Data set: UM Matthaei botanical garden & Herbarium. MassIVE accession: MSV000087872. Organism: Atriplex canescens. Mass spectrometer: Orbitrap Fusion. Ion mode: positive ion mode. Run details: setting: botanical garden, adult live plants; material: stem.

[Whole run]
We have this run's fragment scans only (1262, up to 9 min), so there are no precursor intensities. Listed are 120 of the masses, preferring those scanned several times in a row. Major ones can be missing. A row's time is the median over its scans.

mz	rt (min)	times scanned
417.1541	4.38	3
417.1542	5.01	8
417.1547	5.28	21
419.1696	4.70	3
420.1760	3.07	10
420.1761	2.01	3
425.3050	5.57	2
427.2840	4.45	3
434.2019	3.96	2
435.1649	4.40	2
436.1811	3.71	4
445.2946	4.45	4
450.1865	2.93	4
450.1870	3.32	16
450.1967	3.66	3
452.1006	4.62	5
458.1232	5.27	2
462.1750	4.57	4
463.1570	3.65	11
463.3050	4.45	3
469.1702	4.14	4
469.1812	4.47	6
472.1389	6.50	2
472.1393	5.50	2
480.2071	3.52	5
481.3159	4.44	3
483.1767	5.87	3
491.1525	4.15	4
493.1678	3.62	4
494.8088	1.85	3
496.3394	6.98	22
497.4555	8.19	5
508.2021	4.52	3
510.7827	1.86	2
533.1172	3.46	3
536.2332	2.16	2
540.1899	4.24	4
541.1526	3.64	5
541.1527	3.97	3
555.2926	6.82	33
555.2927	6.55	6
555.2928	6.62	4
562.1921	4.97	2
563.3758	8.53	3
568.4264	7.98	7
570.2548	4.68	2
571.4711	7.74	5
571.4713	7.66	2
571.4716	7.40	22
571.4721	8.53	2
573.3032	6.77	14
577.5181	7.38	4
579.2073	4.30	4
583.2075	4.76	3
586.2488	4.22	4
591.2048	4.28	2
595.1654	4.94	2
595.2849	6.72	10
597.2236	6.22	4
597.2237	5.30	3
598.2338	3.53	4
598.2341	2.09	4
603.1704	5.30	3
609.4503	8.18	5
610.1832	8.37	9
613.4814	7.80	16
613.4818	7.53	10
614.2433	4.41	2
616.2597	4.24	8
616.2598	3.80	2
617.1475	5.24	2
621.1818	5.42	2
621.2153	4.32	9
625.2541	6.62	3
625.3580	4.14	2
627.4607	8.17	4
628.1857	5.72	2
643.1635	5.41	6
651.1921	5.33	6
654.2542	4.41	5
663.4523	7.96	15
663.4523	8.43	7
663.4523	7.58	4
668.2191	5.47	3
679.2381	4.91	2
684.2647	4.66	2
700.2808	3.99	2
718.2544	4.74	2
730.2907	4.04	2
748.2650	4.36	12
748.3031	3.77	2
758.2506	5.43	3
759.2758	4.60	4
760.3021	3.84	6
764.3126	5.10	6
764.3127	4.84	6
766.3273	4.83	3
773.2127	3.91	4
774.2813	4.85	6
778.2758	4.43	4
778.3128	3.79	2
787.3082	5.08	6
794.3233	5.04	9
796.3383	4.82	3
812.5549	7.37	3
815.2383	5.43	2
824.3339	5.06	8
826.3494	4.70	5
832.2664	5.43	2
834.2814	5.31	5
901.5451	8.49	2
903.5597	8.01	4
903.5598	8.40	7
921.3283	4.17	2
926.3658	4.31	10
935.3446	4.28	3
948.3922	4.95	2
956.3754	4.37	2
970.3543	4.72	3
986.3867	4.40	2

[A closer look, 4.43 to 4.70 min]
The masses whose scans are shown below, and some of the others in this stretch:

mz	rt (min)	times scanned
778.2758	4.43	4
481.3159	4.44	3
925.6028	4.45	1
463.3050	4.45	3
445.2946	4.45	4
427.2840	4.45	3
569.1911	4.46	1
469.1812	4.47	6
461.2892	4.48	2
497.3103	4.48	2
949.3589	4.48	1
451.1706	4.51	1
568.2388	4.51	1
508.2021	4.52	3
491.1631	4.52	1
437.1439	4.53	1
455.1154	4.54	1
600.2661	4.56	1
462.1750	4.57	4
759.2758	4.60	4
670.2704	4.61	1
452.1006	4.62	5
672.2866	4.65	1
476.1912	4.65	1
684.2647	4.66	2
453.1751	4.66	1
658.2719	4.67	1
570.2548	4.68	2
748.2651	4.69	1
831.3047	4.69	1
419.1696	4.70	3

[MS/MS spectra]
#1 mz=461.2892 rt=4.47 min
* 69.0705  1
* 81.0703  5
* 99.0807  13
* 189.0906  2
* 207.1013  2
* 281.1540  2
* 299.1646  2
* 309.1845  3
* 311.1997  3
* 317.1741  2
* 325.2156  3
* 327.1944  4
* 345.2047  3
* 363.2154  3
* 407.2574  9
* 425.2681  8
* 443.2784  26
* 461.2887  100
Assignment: Composition C27H41O6+; not identified further. Confidence 1.00. Class: Steroids and steroid derivatives.
Peaks: 461.2887 = C27H41O6+ (precursor); 443.2784 = C27H39O5+ (H2O lost); 425.2681 = C27H37O4+ (2 H2O lost); 407.2574 = C27H35O3+ (3 H2O lost); 363.2154 = C21H31O5+ (C6H10O lost); 345.2047 = C21H29O4+; 327.1944 = C21H27O3+; 325.2156 = C22H29O2+; 317.1741 = C19H25O4+; 311.1997 = C21H27O2+; 299.1646 = C19H23O3+; 207.1013 = C12H15O3+; 189.0906 = C12H13O2+; 99.0807 = C6H11O+; 81.0703 = C6H9+; 69.0705 = C5H9+

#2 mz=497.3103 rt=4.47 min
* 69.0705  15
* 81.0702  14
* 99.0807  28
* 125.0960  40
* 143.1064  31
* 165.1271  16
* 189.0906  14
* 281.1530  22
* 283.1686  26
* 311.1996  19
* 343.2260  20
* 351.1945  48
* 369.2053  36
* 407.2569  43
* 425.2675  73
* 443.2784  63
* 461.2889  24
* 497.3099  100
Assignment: C27H45O8+; most likely C27H44O8 as [M+H]+. No structure assigned. Confidence 0.88. Class: Steroids and steroid derivatives.
Peaks: 497.3099 = C27H45O8+ (precursor); 461.2889 = C27H41O6+ (2 H2O lost); 443.2784 = C27H39O5+ (3 H2O lost); 425.2675 = C27H37O4+; 407.2569 = C27H35O3+; 189.0906 = C12H13O2+; 165.1271 = C11H17O+; 143.1064 = C8H15O2+; 125.0960 = C8H13O+; 99.0807 = C6H11O+; 81.0702 = C6H9+; 69.0705 = C5H9+
Ranked candidates for C27H44O8 [M+H]+: Turkesterone, CC(C)(O)CCC(O)C(C)(O)C1CCC2(O)C3=CC(=O)C4CC(O)C(O)CC4(C)C3C(O)CC12C, p=10%; CC(C)(O)CCC(O)C(C)(O)C1CCC2(O)C3=CC(=O)C4(O)CC(O)C(O)CC4(C)C3CCC12C, p=6%; something else, p=84%

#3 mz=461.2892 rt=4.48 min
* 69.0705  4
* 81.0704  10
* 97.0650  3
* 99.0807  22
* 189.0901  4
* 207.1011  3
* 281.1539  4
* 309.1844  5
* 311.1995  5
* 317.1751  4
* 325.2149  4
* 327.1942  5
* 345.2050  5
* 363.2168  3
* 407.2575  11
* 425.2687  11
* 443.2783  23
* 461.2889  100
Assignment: Elutes with scan 2, and together they fit one molecule, C27H44O8, as [M+H]+ there and [M+H-2H2O]+ here. So this ion is probably C27H41O6+.
Peaks: 461.2889 = C27H41O6+ (precursor); 443.2783 = C27H39O5+ (H2O lost); 425.2687 = C27H37O4+ (2 H2O lost); 407.2575 = C27H35O3+ (3 H2O lost); 363.2168 = C21H31O5+ (C6H10O lost); 345.2050 = C21H29O4+; 327.1942 = C21H27O3+; 325.2149 = C22H29O2+; 317.1751 = C19H25O4+; 311.1995 = C21H27O2+; 207.1011 = C12H15O3+; 189.0901 = C12H13O2+; 99.0807 = C6H11O+; 97.0650 = C6H9O+; 81.0704 = C6H9+; 69.0705 = C5H9+

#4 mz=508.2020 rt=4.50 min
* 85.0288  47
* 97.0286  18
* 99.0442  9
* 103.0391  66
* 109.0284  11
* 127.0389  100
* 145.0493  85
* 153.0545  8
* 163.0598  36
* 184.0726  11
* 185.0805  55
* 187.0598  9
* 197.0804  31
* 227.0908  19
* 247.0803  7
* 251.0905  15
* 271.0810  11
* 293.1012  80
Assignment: C21H34NO13+; most likely C21H30O13 as [M+NH4]+. No structure assigned. Confidence 0.99.
Peaks: 271.0810 = C12H15O7+; 251.0905 = C13H15O5+; 247.0803 = C10H15O7+; 227.0908 = C11H15O5+; 197.0804 = C10H13O4+; 187.0598 = C8H11O5+; 185.0805 = C9H13O4+; 163.0598 = C6H11O5+; 153.0545 = C8H9O3+; 145.0493 = C6H9O4+; 127.0389 = C6H7O3+; 109.0284 = C6H5O2+; 103.0391 = C4H7O3+; 99.0442 = C5H7O2+; 97.0286 = C5H5O2+; 85.0288 = C4H5O2+
Ranked candidates for C21H30O13 [M+NH4]+: COc1cc(OC2OC(COC(=O)CC(C)(O)CC(=O)O)C(O)C(O)C2O)cc(OC)c1OC (in silico), p=11%; something else, p=89%

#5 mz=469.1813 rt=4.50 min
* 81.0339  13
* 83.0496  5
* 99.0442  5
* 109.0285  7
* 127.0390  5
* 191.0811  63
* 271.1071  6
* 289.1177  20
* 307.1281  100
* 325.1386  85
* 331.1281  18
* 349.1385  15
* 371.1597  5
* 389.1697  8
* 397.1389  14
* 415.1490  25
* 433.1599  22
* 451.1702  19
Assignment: Tentative composition C21H29N2O10+. Confidence 0.85.
Peaks: 451.1702 = C21H27N2O9+ (H2O lost); 433.1599 = C21H25N2O8+ (2 H2O lost); 415.1490 = C21H23N2O7+ (3 H2O lost); 397.1389 = C21H21N2O6+; 389.1697 = C20H25N2O6+ (CH4O4 lost); 371.1597 = C20H23N2O5+; 349.1385 = C17H21N2O6+; 331.1281 = C17H19N2O5+; 325.1386 = C15H21N2O6+; 307.1281 = C15H19N2O5+; 289.1177 = C15H17N2O4+; 271.1071 = C15H15N2O3+; 191.0811 = C10H11N2O2+; 127.0390 = C6H7O3+; 109.0285 = C6H5O2+; 99.0442 = C5H7O2+; 83.0496 = C5H7O+; 81.0339 = C5H5O+

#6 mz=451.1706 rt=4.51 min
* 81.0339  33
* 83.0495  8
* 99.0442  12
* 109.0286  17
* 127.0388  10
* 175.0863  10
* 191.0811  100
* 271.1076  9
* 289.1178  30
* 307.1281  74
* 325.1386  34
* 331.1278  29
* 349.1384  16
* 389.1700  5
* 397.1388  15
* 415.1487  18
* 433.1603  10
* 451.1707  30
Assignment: Tentative composition C21H27N2O9+. This ion alone may not settle the call. Confidence 0.83.
Peaks: 451.1707 = C21H27N2O9+ (precursor); 433.1603 = C21H25N2O8+ (H2O lost); 415.1487 = C21H23N2O7+ (2 H2O lost); 397.1388 = C21H21N2O6+ (3 H2O lost); 389.1700 = C20H25N2O6+ (CH2O3 lost); 349.1384 = C17H21N2O6+; 331.1278 = C17H19N2O5+; 325.1386 = C15H21N2O6+; 307.1281 = C15H19N2O5+; 289.1178 = C15H17N2O4+; 271.1076 = C15H15N2O3+; 191.0811 = C10H11N2O2+; 175.0863 = C10H11N2O+; 127.0388 = C6H7O3+; 109.0286 = C6H5O2+; 99.0442 = C5H7O2+; 83.0495 = C5H7O+; 81.0339 = C5H5O+

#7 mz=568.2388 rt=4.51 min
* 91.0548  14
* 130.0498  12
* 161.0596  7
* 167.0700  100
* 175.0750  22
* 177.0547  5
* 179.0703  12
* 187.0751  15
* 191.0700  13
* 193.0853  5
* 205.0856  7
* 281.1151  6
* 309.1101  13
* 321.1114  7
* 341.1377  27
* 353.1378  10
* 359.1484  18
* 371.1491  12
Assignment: [M+NH4]+ of C27H34O12; a weak lead is Scorzonoside, COc1cc(C2Oc3c(OC)cc(C=CCO)cc3C2CO)cc(OC)c1OC1OC(CO)C(O)C(O)C1O or something close to it. Confidence 0.52. Class: 2-arylbenzofuran flavonoids.
Peaks: 371.1491 = C21H23O6+; 359.1484 = C20H23O6+; 341.1377 = C20H21O5+; 205.0856 = C12H13O3+; 193.0853 = C11H13O3+; 191.0700 = C11H11O3+; 187.0751 = C12H11O2+; 179.0703 = C10H11O3+; 177.0547 = C10H9O3+; 175.0750 = C11H11O2+; 167.0700 = C9H11O3+; 161.0596 = C10H9O2+; 91.0548 = C7H7+
Ranked candidates for C27H34O12 [M+NH4]+: Scorzonoside, COc1cc(C2Oc3c(OC)cc(C=CCO)cc3C2CO)cc(OC)c1OC1OC(CO)C(O)C(O)C1O, p=13%; COc1cc(C2Oc3c(OC)cc(C=CCO)cc3C2COC2OC(CO)C(O)C(O)C2O)cc(OC)c1O, p=4%; something else, p=83%

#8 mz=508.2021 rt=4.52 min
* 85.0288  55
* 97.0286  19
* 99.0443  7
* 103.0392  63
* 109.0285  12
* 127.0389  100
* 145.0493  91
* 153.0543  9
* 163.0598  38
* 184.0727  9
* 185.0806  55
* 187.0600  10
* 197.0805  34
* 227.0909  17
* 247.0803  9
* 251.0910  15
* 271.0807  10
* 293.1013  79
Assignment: C21H34NO13+; most likely C21H30O13 as [M+NH4]+. No structure assigned. Confidence 0.99.
Peaks: 271.0807 = C12H15O7+; 251.0910 = C13H15O5+; 247.0803 = C10H15O7+; 227.0909 = C11H15O5+; 197.0805 = C10H13O4+; 187.0600 = C8H11O5+; 185.0806 = C9H13O4+; 163.0598 = C6H11O5+; 153.0543 = C8H9O3+; 145.0493 = C6H9O4+; 127.0389 = C6H7O3+; 109.0285 = C6H5O2+; 103.0392 = C4H7O3+; 99.0443 = C5H7O2+; 97.0286 = C5H5O2+; 85.0288 = C4H5O2+
Ranked candidates for C21H30O13 [M+NH4]+: COc1cc(OC2OC(COC(=O)CC(C)(O)CC(=O)O)C(O)C(O)C2O)cc(OC)c1OC (in silico), p=11%; something else, p=89%

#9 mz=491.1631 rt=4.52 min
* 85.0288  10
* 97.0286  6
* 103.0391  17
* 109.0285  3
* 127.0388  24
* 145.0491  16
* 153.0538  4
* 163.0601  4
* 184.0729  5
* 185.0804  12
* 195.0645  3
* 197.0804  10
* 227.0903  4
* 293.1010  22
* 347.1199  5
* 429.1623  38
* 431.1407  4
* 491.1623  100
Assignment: Tentative composition C21H28N2NaO10+. This ion alone may not settle the call. Confidence 0.83.
Peaks: 491.1623 = C21H28N2NaO10+ (precursor); 431.1407 = C19H24N2NaO8+ (C2H4O2 lost); 429.1623 = C20H26N2NaO7+ (CH2O3 lost); 347.1199 = C15H20N2NaO6+; 293.1010 = C15H17O6+; 227.0903 = C11H15O5+; 197.0804 = C10H13O4+; 195.0645 = C10H11O4+; 185.0804 = C9H13O4+; 163.0601 = C6H11O5+; 153.0538 = C8H9O3+; 145.0491 = C6H9O4+; 127.0388 = C6H7O3+; 109.0285 = C6H5O2+; 103.0391 = C4H7O3+; 97.0286 = C5H5O2+; 85.0288 = C4H5O2+

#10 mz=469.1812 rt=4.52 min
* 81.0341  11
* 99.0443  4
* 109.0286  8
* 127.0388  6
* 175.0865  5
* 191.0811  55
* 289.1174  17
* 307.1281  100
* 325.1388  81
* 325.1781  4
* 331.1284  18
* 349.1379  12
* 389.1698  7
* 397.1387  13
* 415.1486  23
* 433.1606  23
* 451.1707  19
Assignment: Tentative composition C21H29N2O10+. Confidence 0.85.
Peaks: 451.1707 = C21H27N2O9+ (H2O lost); 433.1606 = C21H25N2O8+ (2 H2O lost); 415.1486 = C21H23N2O7+ (3 H2O lost); 397.1387 = C21H21N2O6+; 389.1698 = C20H25N2O6+ (CH4O4 lost); 349.1379 = C17H21N2O6+; 331.1284 = C17H19N2O5+; 325.1388 = C15H21N2O6+; 307.1281 = C15H19N2O5+; 289.1174 = C15H17N2O4+; 191.0811 = C10H11N2O2+; 175.0865 = C10H11N2O+; 127.0388 = C6H7O3+; 109.0286 = C6H5O2+; 99.0443 = C5H7O2+; 81.0341 = C5H5O+

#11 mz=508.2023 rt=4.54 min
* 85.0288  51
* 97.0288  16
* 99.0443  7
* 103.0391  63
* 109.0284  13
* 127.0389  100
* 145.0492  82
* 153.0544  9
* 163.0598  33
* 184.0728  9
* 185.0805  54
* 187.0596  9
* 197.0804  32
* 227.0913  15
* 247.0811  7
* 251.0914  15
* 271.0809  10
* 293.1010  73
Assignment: C21H34NO13+; most likely C21H30O13 as [M+NH4]+. No structure assigned. Confidence 0.99.
Peaks: 271.0809 = C12H15O7+; 251.0914 = C13H15O5+; 247.0811 = C10H15O7+; 227.0913 = C11H15O5+; 197.0804 = C10H13O4+; 187.0596 = C8H11O5+; 185.0805 = C9H13O4+; 163.0598 = C6H11O5+; 153.0544 = C8H9O3+; 145.0492 = C6H9O4+; 127.0389 = C6H7O3+; 109.0284 = C6H5O2+; 103.0391 = C4H7O3+; 99.0443 = C5H7O2+; 97.0288 = C5H5O2+; 85.0288 = C4H5O2+
Ranked candidates for C21H30O13 [M+NH4]+: COc1cc(OC2OC(COC(=O)CC(C)(O)CC(=O)O)C(O)C(O)C2O)cc(OC)c1OC (in silico), p=11%; something else, p=89%

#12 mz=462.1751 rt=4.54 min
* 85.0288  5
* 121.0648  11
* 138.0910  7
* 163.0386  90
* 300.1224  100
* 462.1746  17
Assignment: C23H28NO9+; most likely C23H27NO9 as [M+H]+. No structure assigned. Confidence 0.99. Class: Organooxygen compounds.
Peaks: 462.1746 = C23H28NO9+ (precursor); 300.1224 = C17H18NO4+; 163.0386 = C9H7O3+; 138.0910 = C8H12NO+; 121.0648 = C8H9O+; 85.0288 = C4H5O2+
Ranked candidates for C23H27NO9 [M+H]+: O=C(C=Cc1ccc(O)c(O)c1)NCCc1ccc(OC2OC(CO)C(O)C(O)C2O)cc1 (in silico), p=9%; O=C(C=Cc1ccc(O)c(OC2OC(CO)C(O)C(O)C2O)c1)NCCc1ccc(O)cc1 (in silico), p=8%; something else, p=83%

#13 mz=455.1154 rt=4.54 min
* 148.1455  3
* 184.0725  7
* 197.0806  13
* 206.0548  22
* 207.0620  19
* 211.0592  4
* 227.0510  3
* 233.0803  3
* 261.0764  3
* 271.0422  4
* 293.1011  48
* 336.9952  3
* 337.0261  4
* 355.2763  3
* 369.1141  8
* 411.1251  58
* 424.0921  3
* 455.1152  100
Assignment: C18H24NaO12+; most likely C18H24O12 as [M+Na]+. No structure assigned. Confidence 0.98.
Peaks: 455.1152 = C18H24NaO12+ (precursor); 411.1251 = C17H24NaO10+ (CO2 lost); 369.1141 = C15H22NaO9+ (C3H2O3 lost); 293.1011 = C15H17O6+; 271.0422 = C9H12NaO8+; 261.0764 = C14H13O5+; 233.0803 = C13H13O4+; 211.0592 = C10H11O5+; 207.0620 = C9H12NaO4+; 206.0548 = C9H11NaO4+•; 197.0806 = C10H13O4+
Ranked candidates for C18H24O12 [M+Na]+: COc1cc(OC2OC(COC(=O)CC(=O)O)C(O)C(O)C2O)cc(OC)c1OC (in silico), p=18%; COc1cc(OC)c(OC2OC(COC(=O)CC(=O)O)C(O)C(O)C2O)c(OC)c1 (in silico), p=5%; something else, p=77%

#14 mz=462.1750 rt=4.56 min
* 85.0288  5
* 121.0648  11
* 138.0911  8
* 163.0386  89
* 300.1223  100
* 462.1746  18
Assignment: C23H28NO9+; most likely C23H27NO9 as [M+H]+. No structure assigned. Confidence 0.99. Class: Organooxygen compounds.
Peaks: 462.1746 = C23H28NO9+ (precursor); 300.1223 = C17H18NO4+; 163.0386 = C9H7O3+; 138.0911 = C8H12NO+; 121.0648 = C8H9O+; 85.0288 = C4H5O2+
Ranked candidates for C23H27NO9 [M+H]+: O=C(C=Cc1ccc(O)c(O)c1)NCCc1ccc(OC2OC(CO)C(O)C(O)C2O)cc1 (in silico), p=9%; O=C(C=Cc1ccc(O)c(OC2OC(CO)C(O)C(O)C2O)c1)NCCc1ccc(O)cc1 (in silico), p=8%; something else, p=83%

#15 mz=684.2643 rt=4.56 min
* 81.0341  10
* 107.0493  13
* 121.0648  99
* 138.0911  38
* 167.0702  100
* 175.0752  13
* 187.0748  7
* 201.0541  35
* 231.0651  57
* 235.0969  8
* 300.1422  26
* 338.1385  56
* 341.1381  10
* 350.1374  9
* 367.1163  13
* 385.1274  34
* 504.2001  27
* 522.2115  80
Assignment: Tentative composition C35H42NO13+. Confidence 0.61.
Peaks: 522.2115 = C29H32NO8+; 504.2001 = C29H30NO7+; 385.1274 = C21H21O7+; 367.1163 = C21H19O6+; 350.1374 = C21H20NO4+; 341.1381 = C20H21O5+; 338.1385 = C20H20NO4+; 235.0969 = C13H15O4+; 231.0651 = C13H11O4+; 201.0541 = C12H9O3+; 187.0748 = C12H11O2+; 175.0752 = C11H11O2+; 167.0702 = C9H11O3+; 138.0911 = C8H12NO+; 121.0648 = C8H9O+; 107.0493 = C7H7O+; 81.0341 = C5H5O+

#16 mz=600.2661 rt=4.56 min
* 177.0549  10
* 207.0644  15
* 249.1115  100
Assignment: [M+NH4]+ of C28H38O13; a weak lead is Lyoniresinol 9'-glucoside, COc1cc(C2c3c(cc(OC)c(O)c3OC)CC(CO)C2COC2OC(CO)C(O)C(O)C2O)cc(OC)c1O or something close to it. Confidence 0.66. Class: Lignan glycosides.
Peaks: 249.1115 = C14H17O4+; 207.0644 = C11H11O4+; 177.0549 = C10H9O3+

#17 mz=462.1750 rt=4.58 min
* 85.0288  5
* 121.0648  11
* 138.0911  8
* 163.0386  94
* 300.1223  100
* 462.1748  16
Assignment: C23H28NO9+; most likely C23H27NO9 as [M+H]+. No structure assigned. Confidence 0.99. Class: Organooxygen compounds.
Peaks: 462.1748 = C23H28NO9+ (precursor); 300.1223 = C17H18NO4+; 163.0386 = C9H7O3+; 138.0911 = C8H12NO+; 121.0648 = C8H9O+; 85.0288 = C4H5O2+
Ranked candidates for C23H27NO9 [M+H]+: O=C(C=Cc1ccc(O)c(O)c1)NCCc1ccc(OC2OC(CO)C(O)C(O)C2O)cc1 (in silico), p=9%; O=C(C=Cc1ccc(O)c(OC2OC(CO)C(O)C(O)C2O)c1)NCCc1ccc(O)cc1 (in silico), p=8%; something else, p=83%

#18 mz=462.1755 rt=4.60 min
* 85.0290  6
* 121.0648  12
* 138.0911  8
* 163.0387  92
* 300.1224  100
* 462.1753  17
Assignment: Composition C23H28NO9+; not identified further. Confidence 1.00. Class: Organooxygen compounds.
Peaks: 462.1753 = C23H28NO9+ (precursor); 300.1224 = C17H18NO4+; 163.0387 = C9H7O3+; 138.0911 = C8H12NO+; 121.0648 = C8H9O+; 85.0290 = C4H5O2+

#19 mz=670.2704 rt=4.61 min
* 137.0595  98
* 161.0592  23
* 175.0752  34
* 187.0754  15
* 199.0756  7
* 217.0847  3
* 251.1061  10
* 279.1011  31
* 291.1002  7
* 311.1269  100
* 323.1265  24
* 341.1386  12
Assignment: [M+NH4]+ of C31H40O15; a weak lead is COc1cc(C2Oc3c(OC)cc(C=CCOC4OC(CO)C(O)C(O)C4OC4OCC(O)(CO)C4O)cc3C2CO)ccc1O or something close to it. Confidence 0.52. Class: 2-arylbenzofuran flavonoids.
Peaks: 341.1386 = C20H21O5+; 323.1265 = C20H19O4+; 311.1269 = C19H19O4+; 279.1011 = C18H15O3+; 251.1061 = C17H15O2+; 199.0756 = C13H11O2+; 187.0754 = C12H11O2+; 175.0752 = C11H11O2+; 161.0592 = C10H9O2+; 137.0595 = C8H9O2+

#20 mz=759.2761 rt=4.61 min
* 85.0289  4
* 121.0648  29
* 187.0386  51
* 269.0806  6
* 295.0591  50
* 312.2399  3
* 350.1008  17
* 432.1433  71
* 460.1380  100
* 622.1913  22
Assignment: C40H43N2O13+; most likely C40H42N2O13 as [M+H]+. No structure assigned. Confidence 0.85.
Peaks: 622.1913 = C32H32NO12+; 460.1380 = C26H22NO7+; 432.1433 = C25H22NO6+; 350.1008 = C20H16NO5+; 295.0591 = C17H11O5+; 269.0806 = C16H13O4+; 187.0386 = C11H7O3+; 121.0648 = C8H9O+; 85.0289 = C4H5O2+

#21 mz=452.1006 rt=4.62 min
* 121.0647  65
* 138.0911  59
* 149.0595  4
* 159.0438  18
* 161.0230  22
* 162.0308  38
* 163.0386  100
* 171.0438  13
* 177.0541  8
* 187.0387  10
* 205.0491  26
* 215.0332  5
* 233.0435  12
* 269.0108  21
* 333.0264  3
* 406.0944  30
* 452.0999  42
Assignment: Tentative composition C20H22NO9S+. Confidence 0.68.
Peaks: 452.0999 = C20H22NO9S+ (precursor); 406.0944 = C19H20NO7S+ (CH2O2 lost); 269.0108 = C11H9O6S+; 233.0435 = C12H9O5+; 215.0332 = C12H7O4+; 205.0491 = C11H9O4+; 187.0387 = C11H7O3+; 177.0541 = C10H9O3+; 171.0438 = C11H7O2+; 163.0386 = C9H7O3+; 162.0308 = C9H6O3+•; 161.0230 = C9H5O3+; 159.0438 = C10H7O2+; 149.0595 = C9H9O2+; 138.0911 = C8H12NO+; 121.0647 = C8H9O+

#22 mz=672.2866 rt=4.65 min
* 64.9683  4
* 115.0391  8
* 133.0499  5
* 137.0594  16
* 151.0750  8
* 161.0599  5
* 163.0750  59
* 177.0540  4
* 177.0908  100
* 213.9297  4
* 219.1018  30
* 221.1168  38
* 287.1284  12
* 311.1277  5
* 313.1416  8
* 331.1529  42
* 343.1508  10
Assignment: C31H46NO15+; most likely C31H42O15 as [M+NH4]+. No structure assigned. Confidence 0.97. Class: 2-arylbenzofuran flavonoids.
Peaks: 331.1529 = C19H23O5+; 311.1277 = C19H19O4+; 287.1284 = C17H19O4+; 221.1168 = C13H17O3+; 219.1018 = C13H15O3+; 177.0908 = C11H13O2+; 163.0750 = C10H11O2+; 161.0599 = C10H9O2+; 151.0750 = C9H11O2+; 137.0594 = C8H9O2+; 133.0499 = C5H9O4+; 115.0391 = C5H7O3+
Ranked candidates for C31H42O15 [M+NH4]+: COc1cc(C2Oc3c(OC)cc(CCCO)cc3C2COC2OC(COC3OCC(O)(CO)C3O)C(O)C(O)C2O)ccc1O, p=8%; COc1cc(C2Oc3c(OC)cc(CCCO)cc3C2COC2OC(COC3OCC(O)C(O)C3O)C(O)C(O)C2O)ccc1O (in silico), p=5%; something else, p=87%

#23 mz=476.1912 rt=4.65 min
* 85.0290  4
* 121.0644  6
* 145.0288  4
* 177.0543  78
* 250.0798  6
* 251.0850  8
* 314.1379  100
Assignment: C24H30NO9+; most likely C24H29NO9 as [M+H]+. No structure assigned. Confidence 0.99. Class: Organooxygen compounds.
Peaks: 314.1379 = C18H20NO4+; 251.0850 = C20H11+; 177.0543 = C10H9O3+; 121.0644 = C8H9O+; 85.0290 = C4H5O2+
Ranked candidates for C24H29NO9 [M+H]+: COc1cc(C=CC(=O)NCCc2ccc(O)cc2)ccc1OC1OC(CO)C(O)C(O)C1O, p=47%; N-feruloyl tyramine-4-O-glucoside, COc1cc(C=CC(=O)NCCc2ccc(OC3OC(CO)C(O)C(O)C3O)cc2)ccc1O, p=30%; something else, p=23%

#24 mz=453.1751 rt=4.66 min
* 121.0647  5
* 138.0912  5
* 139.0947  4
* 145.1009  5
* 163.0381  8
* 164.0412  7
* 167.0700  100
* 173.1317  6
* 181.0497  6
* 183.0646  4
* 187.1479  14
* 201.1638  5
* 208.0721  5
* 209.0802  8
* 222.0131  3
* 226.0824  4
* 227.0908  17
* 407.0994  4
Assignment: C22H29O10+; most likely C22H28O10 as [M+H]+. No structure assigned. Confidence 0.78.
Peaks: 227.0908 = C11H15O5+; 209.0802 = C11H13O4+; 201.1638 = C15H21+; 187.1479 = C14H19+; 183.0646 = C9H11O4+; 181.0497 = C9H9O4+; 173.1317 = C13H17+; 167.0700 = C9H11O3+; 163.0381 = C9H7O3+; 145.1009 = C11H13+; 121.0647 = C8H9O+
Ranked candidates for C22H28O10 [M+H]+: COC1=CC2(C=C(OC)C1=O)C(CO)C(c1cc(OC)c(O)c(OC)c1)OC2C(O)CO, p=21%; something else, p=79%

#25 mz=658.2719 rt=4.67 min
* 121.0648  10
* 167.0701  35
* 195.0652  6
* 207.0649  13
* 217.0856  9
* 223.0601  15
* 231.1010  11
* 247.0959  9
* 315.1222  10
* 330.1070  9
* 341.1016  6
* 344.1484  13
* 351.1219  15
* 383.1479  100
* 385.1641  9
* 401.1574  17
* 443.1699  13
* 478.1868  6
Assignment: C30H44NO15+; most likely C30H40O15 as [M+NH4]+. No structure assigned.

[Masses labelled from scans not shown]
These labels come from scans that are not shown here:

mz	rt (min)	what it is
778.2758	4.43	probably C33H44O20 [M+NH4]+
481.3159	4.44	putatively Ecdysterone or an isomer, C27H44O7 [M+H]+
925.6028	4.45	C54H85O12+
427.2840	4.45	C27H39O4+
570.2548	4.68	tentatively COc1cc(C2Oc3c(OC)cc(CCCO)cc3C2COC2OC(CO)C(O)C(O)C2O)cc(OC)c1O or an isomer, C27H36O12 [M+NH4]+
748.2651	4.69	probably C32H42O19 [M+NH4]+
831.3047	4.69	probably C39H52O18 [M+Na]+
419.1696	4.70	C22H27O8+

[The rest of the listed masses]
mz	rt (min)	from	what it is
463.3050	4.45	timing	probably [M+H-H2O]+ of the molecule that gives 481.3159 (putatively Ecdysterone or an isomer)
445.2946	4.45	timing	probably [M+H-2H2O]+ of the molecule that gives 481.3159 (putatively Ecdysterone or an isomer)
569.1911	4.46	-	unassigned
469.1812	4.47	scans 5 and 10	tentatively C21H29N2O10+
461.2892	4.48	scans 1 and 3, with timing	probably [M+H-2H2O]+ of the molecule that gives 497.3103 (C27H44O8)
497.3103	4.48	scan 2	probably C27H44O8 [M+H]+
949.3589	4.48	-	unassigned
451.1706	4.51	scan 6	tentatively C21H27N2O9+
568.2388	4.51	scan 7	tentatively Scorzonoside or an isomer, C27H34O12 [M+NH4]+
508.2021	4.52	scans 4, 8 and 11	probably C21H30O13 [M+NH4]+
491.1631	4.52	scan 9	tentatively C21H28N2NaO10+
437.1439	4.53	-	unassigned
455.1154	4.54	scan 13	probably C18H24O12 [M+Na]+
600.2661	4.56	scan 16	tentatively Lyoniresinol 9'-glucoside or an isomer, C28H38O13 [M+NH4]+
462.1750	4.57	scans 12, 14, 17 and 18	probably C23H27NO9 [M+H]+
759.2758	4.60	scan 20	probably C40H42N2O13 [M+H]+
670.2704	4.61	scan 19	tentatively COc1cc(C2Oc3c(OC)cc(C=CCOC4OC(CO)C(O)C(O)C4OC4OCC(O)(CO)C4O)cc3C2CO)ccc1O or an isomer, C31H40O15 [M+NH4]+
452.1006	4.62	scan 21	tentatively C20H22NO9S+
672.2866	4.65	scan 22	probably C31H42O15 [M+NH4]+
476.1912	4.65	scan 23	probably C24H29NO9 [M+H]+
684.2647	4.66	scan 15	tentatively C35H42NO13+
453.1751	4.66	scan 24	probably C22H28O10 [M+H]+
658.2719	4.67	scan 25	probably C30H40O15 [M+NH4]+

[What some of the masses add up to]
- At 4.44 min, 3 masses probably come from one molecule, putatively Ecdysterone or an isomer (C27H44O7): 481.3159 [M+H]+, 463.3050 [M+H-H2O]+ and 445.2946 [M+H-2H2O]+.
- At 4.48 min, 2 masses probably come from one molecule, C27H44O8: 497.3103 [M+H]+ and 461.2892 [M+H-2H2O]+.